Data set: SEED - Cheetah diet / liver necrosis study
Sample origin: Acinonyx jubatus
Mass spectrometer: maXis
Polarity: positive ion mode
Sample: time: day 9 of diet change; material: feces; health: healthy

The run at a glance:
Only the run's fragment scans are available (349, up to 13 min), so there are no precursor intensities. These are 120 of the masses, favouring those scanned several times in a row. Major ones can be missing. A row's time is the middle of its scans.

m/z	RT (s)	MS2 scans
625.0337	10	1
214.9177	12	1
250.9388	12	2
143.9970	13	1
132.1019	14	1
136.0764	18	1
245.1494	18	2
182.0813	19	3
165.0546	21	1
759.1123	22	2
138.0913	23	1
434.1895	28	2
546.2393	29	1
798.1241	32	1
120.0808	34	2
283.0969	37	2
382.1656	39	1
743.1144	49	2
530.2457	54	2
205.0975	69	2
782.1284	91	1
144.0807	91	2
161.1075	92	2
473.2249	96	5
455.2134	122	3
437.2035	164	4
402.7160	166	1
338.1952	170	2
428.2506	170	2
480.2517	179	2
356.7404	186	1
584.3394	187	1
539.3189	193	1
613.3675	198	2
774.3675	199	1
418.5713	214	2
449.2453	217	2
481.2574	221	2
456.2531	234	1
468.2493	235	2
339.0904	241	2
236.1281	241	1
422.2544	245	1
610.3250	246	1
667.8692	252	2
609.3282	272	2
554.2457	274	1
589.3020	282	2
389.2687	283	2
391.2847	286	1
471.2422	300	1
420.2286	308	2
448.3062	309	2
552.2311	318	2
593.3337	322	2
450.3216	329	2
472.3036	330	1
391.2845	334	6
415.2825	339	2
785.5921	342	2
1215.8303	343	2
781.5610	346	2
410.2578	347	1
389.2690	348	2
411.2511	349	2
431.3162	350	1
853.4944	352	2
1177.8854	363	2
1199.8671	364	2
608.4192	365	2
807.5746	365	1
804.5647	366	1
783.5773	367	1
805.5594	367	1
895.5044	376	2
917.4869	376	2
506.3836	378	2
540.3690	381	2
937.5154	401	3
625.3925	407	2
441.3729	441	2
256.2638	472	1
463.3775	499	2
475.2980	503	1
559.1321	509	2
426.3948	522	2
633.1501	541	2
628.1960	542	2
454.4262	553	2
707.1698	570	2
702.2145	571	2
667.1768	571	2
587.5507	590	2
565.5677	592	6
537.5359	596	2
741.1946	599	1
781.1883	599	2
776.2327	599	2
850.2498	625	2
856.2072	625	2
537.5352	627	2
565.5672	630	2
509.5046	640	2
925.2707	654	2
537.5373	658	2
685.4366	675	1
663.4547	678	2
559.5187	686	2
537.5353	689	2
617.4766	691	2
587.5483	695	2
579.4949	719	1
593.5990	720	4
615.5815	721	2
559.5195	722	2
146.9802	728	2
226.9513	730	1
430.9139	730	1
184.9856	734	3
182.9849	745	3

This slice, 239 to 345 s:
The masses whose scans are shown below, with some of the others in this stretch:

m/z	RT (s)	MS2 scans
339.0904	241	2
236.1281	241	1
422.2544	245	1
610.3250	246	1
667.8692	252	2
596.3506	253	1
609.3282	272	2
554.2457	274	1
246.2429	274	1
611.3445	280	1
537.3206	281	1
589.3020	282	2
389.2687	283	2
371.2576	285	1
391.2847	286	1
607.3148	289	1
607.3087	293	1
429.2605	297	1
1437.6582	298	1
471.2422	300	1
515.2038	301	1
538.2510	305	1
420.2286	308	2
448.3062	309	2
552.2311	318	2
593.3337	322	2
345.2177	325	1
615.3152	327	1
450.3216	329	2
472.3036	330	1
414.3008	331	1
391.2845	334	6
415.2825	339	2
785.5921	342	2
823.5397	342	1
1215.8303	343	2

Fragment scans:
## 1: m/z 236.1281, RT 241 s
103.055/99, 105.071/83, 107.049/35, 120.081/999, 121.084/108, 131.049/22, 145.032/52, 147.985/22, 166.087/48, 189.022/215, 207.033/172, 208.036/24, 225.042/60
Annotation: Tentatively Phe-C4:0, CCCC(=O)NC(Cc1ccccc1)C(=O)O or a related isomer (C13H17NO3, [M+H]+). This spectrum alone may not be enough to confirm it. (p = 0.53).
Peak assignments: 103.055 = C8H7+; 105.071 = C8H9+; 120.081 = C8H10N+; 166.087 = C9H12NO2+ (C4H6O lost)
Candidates for C13H17NO3 [M+H]+, with the chance of each: Phe-C4:0, CCCC(=O)NC(Cc1ccccc1)C(=O)O: 40%; 2-(2-methylpropanoylamino)-3-phenylpropanoic acid, CC(C)C(=O)NC(Cc1ccccc1)C(=O)O: 4%; something else: 56%

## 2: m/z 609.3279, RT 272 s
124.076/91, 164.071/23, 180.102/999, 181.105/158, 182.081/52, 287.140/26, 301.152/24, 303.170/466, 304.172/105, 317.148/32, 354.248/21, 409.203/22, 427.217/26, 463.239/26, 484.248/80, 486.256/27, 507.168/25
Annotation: Likely formula C33H44N4O7 ([M+H]+, ion C33H45N4O7+). (p = 0.86).
Peak assignments: 124.076 = C7H10NO+; 180.102 = C10H14NO2+; 182.081 = C9H12NO3+; 303.170 = C17H23N2O3+; 484.248 = C31H34NO4+

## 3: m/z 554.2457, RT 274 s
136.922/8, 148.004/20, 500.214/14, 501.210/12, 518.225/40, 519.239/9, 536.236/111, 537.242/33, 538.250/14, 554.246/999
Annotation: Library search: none. No confident formula. Mass differences fit H2O to 536.236, 2 H2O to 518.225, 3 H2O to 500.214.

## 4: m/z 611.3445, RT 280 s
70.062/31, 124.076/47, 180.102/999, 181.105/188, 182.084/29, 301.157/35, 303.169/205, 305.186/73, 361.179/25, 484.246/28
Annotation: Ion formula probably C33H47N4O7+. (p = 0.88).
Peak assignments: 124.076 = C7H10NO+; 180.102 = C10H14NO2+; 305.186 = C17H25N2O3+

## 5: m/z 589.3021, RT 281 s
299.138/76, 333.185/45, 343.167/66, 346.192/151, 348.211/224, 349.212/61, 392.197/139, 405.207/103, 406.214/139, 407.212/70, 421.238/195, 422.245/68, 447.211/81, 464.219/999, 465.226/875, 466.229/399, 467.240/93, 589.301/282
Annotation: Likely formula C33H40N4O6 ([M+H]+, ion C33H41N4O6+). (p = 0.87).
Peak assignments: 333.185 = C23H25O2+; 346.192 = C22H24N3O+; 392.197 = C23H26N3O3+; 405.207 = C26H29O4+; 406.214 = C24H28N3O3+; 407.212 = C28H27N2O+; 422.245 = C25H32N3O3+; 464.219 = C26H30N3O5+; 589.301 = precursor
Candidates for C33H40N4O6 [M+H]+, with the chance of each: CC=C1C(=CC2=NC(=Cc3[nH]c(CC4NC(=O)C(CC)=C4C)c(C)c3CCC(=O)O)C(CCC(=O)O)=C2C)NC(=O)C1C (in silico): 13%; something else: 87%

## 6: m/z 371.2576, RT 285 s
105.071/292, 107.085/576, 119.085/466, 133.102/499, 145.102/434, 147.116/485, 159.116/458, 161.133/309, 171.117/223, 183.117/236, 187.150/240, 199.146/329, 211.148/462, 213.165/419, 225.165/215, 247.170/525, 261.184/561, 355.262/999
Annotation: Composition C24H35O3+; not identified further. (p = 1.00).
Peak assignments: 105.071 = C8H9+; 107.085 = C8H11+; 119.085 = C9H11+; 133.102 = C10H13+; 145.102 = C11H13+; 147.116 = C11H15+; 159.116 = C12H15+; 161.133 = C12H17+; 171.117 = C13H15+; 183.117 = C14H15+; 211.148 = C16H19+; 213.165 = C16H21+

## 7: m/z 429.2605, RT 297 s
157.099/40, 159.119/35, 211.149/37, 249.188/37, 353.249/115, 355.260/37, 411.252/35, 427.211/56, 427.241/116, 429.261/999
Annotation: Ion formula probably C24H38NaO5+.

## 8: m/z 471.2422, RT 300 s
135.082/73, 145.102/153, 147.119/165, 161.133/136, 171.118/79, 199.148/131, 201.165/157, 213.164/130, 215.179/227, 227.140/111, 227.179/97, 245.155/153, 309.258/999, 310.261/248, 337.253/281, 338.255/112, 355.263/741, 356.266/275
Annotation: Likely formula C24H38O7S ([M+H]+, ion C24H39O7S+). (p = 0.84).
Peak assignments: 145.102 = C11H13+; 161.133 = C12H17+; 171.118 = C13H15+; 199.148 = C15H19+; 201.165 = C15H21+; 213.164 = C16H21+; 215.179 = C16H23+; 227.179 = C17H23+; 245.155 = C16H21O2+; 309.258 = C23H33+
Candidates for C24H38O7S [M+H]+, with the chance of each: CC(CCC(=O)O)C1CCC2C3CCC4CC(OS(=O)(=O)O)CCC4(C)C3CC(=O)C12C (in silico): 13%; something else: 87%

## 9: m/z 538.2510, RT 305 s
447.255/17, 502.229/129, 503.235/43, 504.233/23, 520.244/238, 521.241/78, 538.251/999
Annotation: Ion formula probably C30H34F2N3O4+. This scan alone may not settle the call.

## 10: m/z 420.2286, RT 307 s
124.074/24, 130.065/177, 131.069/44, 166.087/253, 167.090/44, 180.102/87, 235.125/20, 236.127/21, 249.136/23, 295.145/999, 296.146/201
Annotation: Ion formula probably C25H30N3O3+. (p = 0.61).
Peak assignments: 130.065 = C9H8N+; 166.087 = C9H12NO2+; 180.102 = C10H14NO2+; 295.145 = C18H19N2O2+

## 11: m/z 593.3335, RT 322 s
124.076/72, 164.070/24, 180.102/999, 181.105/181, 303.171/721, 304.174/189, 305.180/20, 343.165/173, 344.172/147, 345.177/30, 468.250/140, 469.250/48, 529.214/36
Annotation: [M+H]+ of C33H44N4O6; best candidate, uncertain: Urobilinogen, CCC1=C(C)C(Cc2[nH]c(Cc3[nH]c(CC4NC(=O)C(C)=C4CC)c(C)c3CCC(=O)O)c(CCC(=O)O)c2C)NC1=O. (p = 0.65). Likely class: Tetrapyrroles and derivatives.
Peak assignments: 124.076 = C7H10NO+; 180.102 = C10H14NO2+; 303.171 = C17H23N2O3+; 343.165 = C19H23N2O4+; 344.172 = C19H24N2O4+•; 468.250 = C26H34N3O5+; 469.250 = C30H33N2O3+
Candidates for C33H44N4O6 [M+H]+, with the chance of each: Urobilinogen, CCC1=C(C)C(Cc2[nH]c(Cc3[nH]c(CC4NC(=O)C(C)=C4CC)c(C)c3CCC(=O)O)c(CCC(=O)O)c2C)NC1=O: 65%; CCC1=C(C)C(Cc2[nH]c(Cc3[nH]c(CC4NC(=O)C(CC)=C4C)c(C)c3CCC(=O)O)c(CCC(=O)O)c2C)NC1=O: 6%; something else: 29%

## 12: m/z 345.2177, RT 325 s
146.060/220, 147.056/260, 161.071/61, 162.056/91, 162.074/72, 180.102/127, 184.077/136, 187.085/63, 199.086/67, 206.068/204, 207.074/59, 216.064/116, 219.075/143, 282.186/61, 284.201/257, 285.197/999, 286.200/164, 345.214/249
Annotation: Likely formula C20H28N2O3 ([M+H]+, ion C20H29N2O3+). (p = 0.84).
Peak assignments: 146.060 = C9H8NO+; 147.056 = C8H7N2O+; 161.071 = C9H9N2O+; 162.056 = C9H8NO2+; 180.102 = C10H14NO2+; 206.068 = C10H10N2O3+•; 282.186 = C19H24NO+ (CH5NO2 lost); 284.201 = C19H26NO+ (CH3NO2 lost); 285.197 = C18H25N2O+ (C2H4O2 lost); 345.214 = precursor

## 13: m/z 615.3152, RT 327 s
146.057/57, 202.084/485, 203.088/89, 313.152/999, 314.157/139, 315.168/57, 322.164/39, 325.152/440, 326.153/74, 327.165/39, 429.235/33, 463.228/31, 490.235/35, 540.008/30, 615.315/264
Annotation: Elutes with scan 11, and together they fit one molecule, C33H44N4O6, as [M+H]+ there and [M+Na]+ here. Likely Urobilinogen, CCC1=C(C)C(Cc2[nH]c(Cc3[nH]c(CC4NC(=O)C(C)=C4CC)c(C)c3CCC(=O)O)c(CCC(=O)O)c2C)NC1=O (C33H44N4O6, [M+Na]+). (p = 0.72).
Peak assignments: 146.057 = C7H9NNaO+; 202.084 = C10H13NNaO2+; 313.152 = C16H22N2NaO3+; 615.315 = precursor
Candidates for C33H44N4O6 [M+Na]+, with the chance of each: Urobilinogen, CCC1=C(C)C(Cc2[nH]c(Cc3[nH]c(CC4NC(=O)C(C)=C4CC)c(C)c3CCC(=O)O)c(CCC(=O)O)c2C)NC1=O: 72%; CCC1=C(C)C(Cc2[nH]c(Cc3[nH]c(CC4NC(=O)C(CC)=C4C)c(C)c3CCC(=O)O)c(CCC(=O)O)c2C)NC1=O: 8%; something else: 20%

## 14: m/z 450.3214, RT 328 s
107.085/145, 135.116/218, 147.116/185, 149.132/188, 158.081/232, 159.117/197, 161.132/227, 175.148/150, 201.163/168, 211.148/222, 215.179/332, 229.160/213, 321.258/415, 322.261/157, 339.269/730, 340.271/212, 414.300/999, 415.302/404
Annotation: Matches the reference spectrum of glycodeoxycholic acid. Formula C26H43NO5, ion [M+H]+, structure CC(CCC(=O)NCC(=O)O)C1CCC2C3CCC4CC(O)CCC4(C)C3CC(O)C12C.
Peak assignments: 107.085 = C8H11+; 135.116 = C10H15+; 147.116 = C11H15+; 149.132 = C11H17+; 158.081 = C7H12NO3+ (*C(C)CCC(=O)NCC(=O)O); 159.117 = C12H15+; 161.132 = C12H17+; 175.148 = C13H19+; 201.163 = C15H21+; 211.148 = C16H19+; 215.179 = C16H23+; 229.160 = C16H21O+; 321.258 = C24H33+; 339.269 = C24H35O+; 414.300 = C26H40NO3+ (2 H2O lost)

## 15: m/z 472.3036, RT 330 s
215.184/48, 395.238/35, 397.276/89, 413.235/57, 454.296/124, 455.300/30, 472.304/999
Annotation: Comes out with scan 14, and the two masses fit one molecule, C26H43NO5, as [M+H]+ there and [M+Na]+ here. The ion is then C26H43NNaO5+.

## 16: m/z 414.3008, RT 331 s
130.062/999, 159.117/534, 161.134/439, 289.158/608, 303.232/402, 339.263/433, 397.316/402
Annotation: Elutes with scan 14, and the two masses fit one molecule, C26H43NO5, as [M+H]+ there and [M+H-2H2O]+ here. That would make the ion C26H40NO3+.
Peak assignments: 159.117 = C12H15+; 303.232 = C20H31O2+

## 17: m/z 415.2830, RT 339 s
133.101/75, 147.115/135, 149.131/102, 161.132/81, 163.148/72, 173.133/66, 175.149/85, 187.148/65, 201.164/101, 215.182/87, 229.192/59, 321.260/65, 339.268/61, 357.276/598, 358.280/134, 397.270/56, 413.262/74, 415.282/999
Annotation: [M+Na]+, C24H40O4, CC(CCC(=O)O)C1CCC2C3C(O)CC4CC(O)CCC4(C)C3CCC12C, ChenoDeoxyCholic acid [level 2] Ambiguous: Isodeoxycholic acid (CC(CCC(=O)O)C1CCC2C3C(O)CC4CCCCC4(C)C3CC(O)C12C) fits too.
Peak assignments: 133.101 = C10H13+; 161.132 = C12H17+; 163.148 = C12H19+; 173.133 = C13H17+; 175.149 = C13H19+; 187.148 = C14H19+; 201.164 = C15H21+; 357.276 = C22H38NaO2+ (C2H2O2 lost); 415.282 = precursor

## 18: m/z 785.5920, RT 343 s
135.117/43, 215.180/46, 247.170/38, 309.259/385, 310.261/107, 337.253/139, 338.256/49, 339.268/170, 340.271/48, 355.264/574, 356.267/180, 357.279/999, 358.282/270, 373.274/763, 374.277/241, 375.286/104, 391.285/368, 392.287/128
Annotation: Appears at about the same time as scan 17, and together they fit one molecule, C24H40O4, as [M+Na]+ there and [2M+H]+ here. That would make the ion C48H81O8+.
Peak assignments: 135.117 = C10H15+; 215.180 = C16H23+; 309.259 = C23H33+; 337.253 = C24H33O+; 339.268 = C24H35O+; 355.264 = C24H35O2+; 357.279 = C24H37O2+; 373.274 = C24H37O3+; 391.285 = C24H39O4+

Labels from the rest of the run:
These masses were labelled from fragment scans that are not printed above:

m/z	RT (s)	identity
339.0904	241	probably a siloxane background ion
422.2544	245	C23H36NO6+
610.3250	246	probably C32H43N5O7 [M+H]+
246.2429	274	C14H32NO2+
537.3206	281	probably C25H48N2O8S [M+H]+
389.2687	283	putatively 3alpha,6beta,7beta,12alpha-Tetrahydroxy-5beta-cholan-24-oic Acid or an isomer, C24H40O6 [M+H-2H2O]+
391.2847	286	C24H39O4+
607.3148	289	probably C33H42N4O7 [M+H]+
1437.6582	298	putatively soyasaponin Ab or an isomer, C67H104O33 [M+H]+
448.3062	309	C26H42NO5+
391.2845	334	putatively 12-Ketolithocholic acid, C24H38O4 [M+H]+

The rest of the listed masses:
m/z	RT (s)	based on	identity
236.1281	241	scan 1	tentatively Phe-C4:0 or an isomer, C13H17NO3 [M+H]+
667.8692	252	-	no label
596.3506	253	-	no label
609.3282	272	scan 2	probably C33H44N4O7 [M+H]+
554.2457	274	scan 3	no label
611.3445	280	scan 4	tentatively C33H47N4O7+
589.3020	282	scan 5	probably C33H40N4O6 [M+H]+
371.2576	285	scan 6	C24H35O3+
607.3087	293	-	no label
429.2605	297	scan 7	tentatively C24H38NaO5+
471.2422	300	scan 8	probably C24H38O7S [M+H]+
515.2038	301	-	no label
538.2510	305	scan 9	tentatively C30H34F2N3O4+
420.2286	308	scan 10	tentatively C25H30N3O3+
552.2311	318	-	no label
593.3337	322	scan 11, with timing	probably [M+H]+ of the molecule that gives 615.3152 (likely Urobilinogen)
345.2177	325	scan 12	probably C20H28N2O3 [M+H]+
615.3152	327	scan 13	likely Urobilinogen, C33H44N4O6 [M+Na]+
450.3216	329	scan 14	putatively glycodeoxycholic acid, C26H43NO5 [M+H]+
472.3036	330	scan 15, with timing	probably [M+Na]+ of the molecule that gives 450.3216 (putatively glycodeoxycholic acid)
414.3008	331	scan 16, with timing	probably [M+H-2H2O]+ of the molecule that gives 450.3216 (putatively glycodeoxycholic acid)
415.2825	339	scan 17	putatively ChenoDeoxyCholic acid or an isomer, C24H40O4 [M+Na]+
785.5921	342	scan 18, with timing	probably [2M+H]+ of the molecule that gives 415.2825 (putatively ChenoDeoxyCholic acid or an isomer)
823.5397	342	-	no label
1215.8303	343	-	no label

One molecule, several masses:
- At 327 s, 2 masses probably come from one molecule, likely Urobilinogen (C33H44N4O6): 615.3152 [M+Na]+ and 593.3337 [M+H]+.
- At 329 s, 3 masses probably come from one molecule, putatively glycodeoxycholic acid (C26H43NO5): 450.3216 [M+H]+, 472.3036 [M+Na]+ and 414.3008 [M+H-2H2O]+.
- At 339 s, 2 masses probably come from one molecule, putatively ChenoDeoxyCholic acid or an isomer (C24H40O4): 415.2825 [M+Na]+ and 785.5921 [2M+H]+.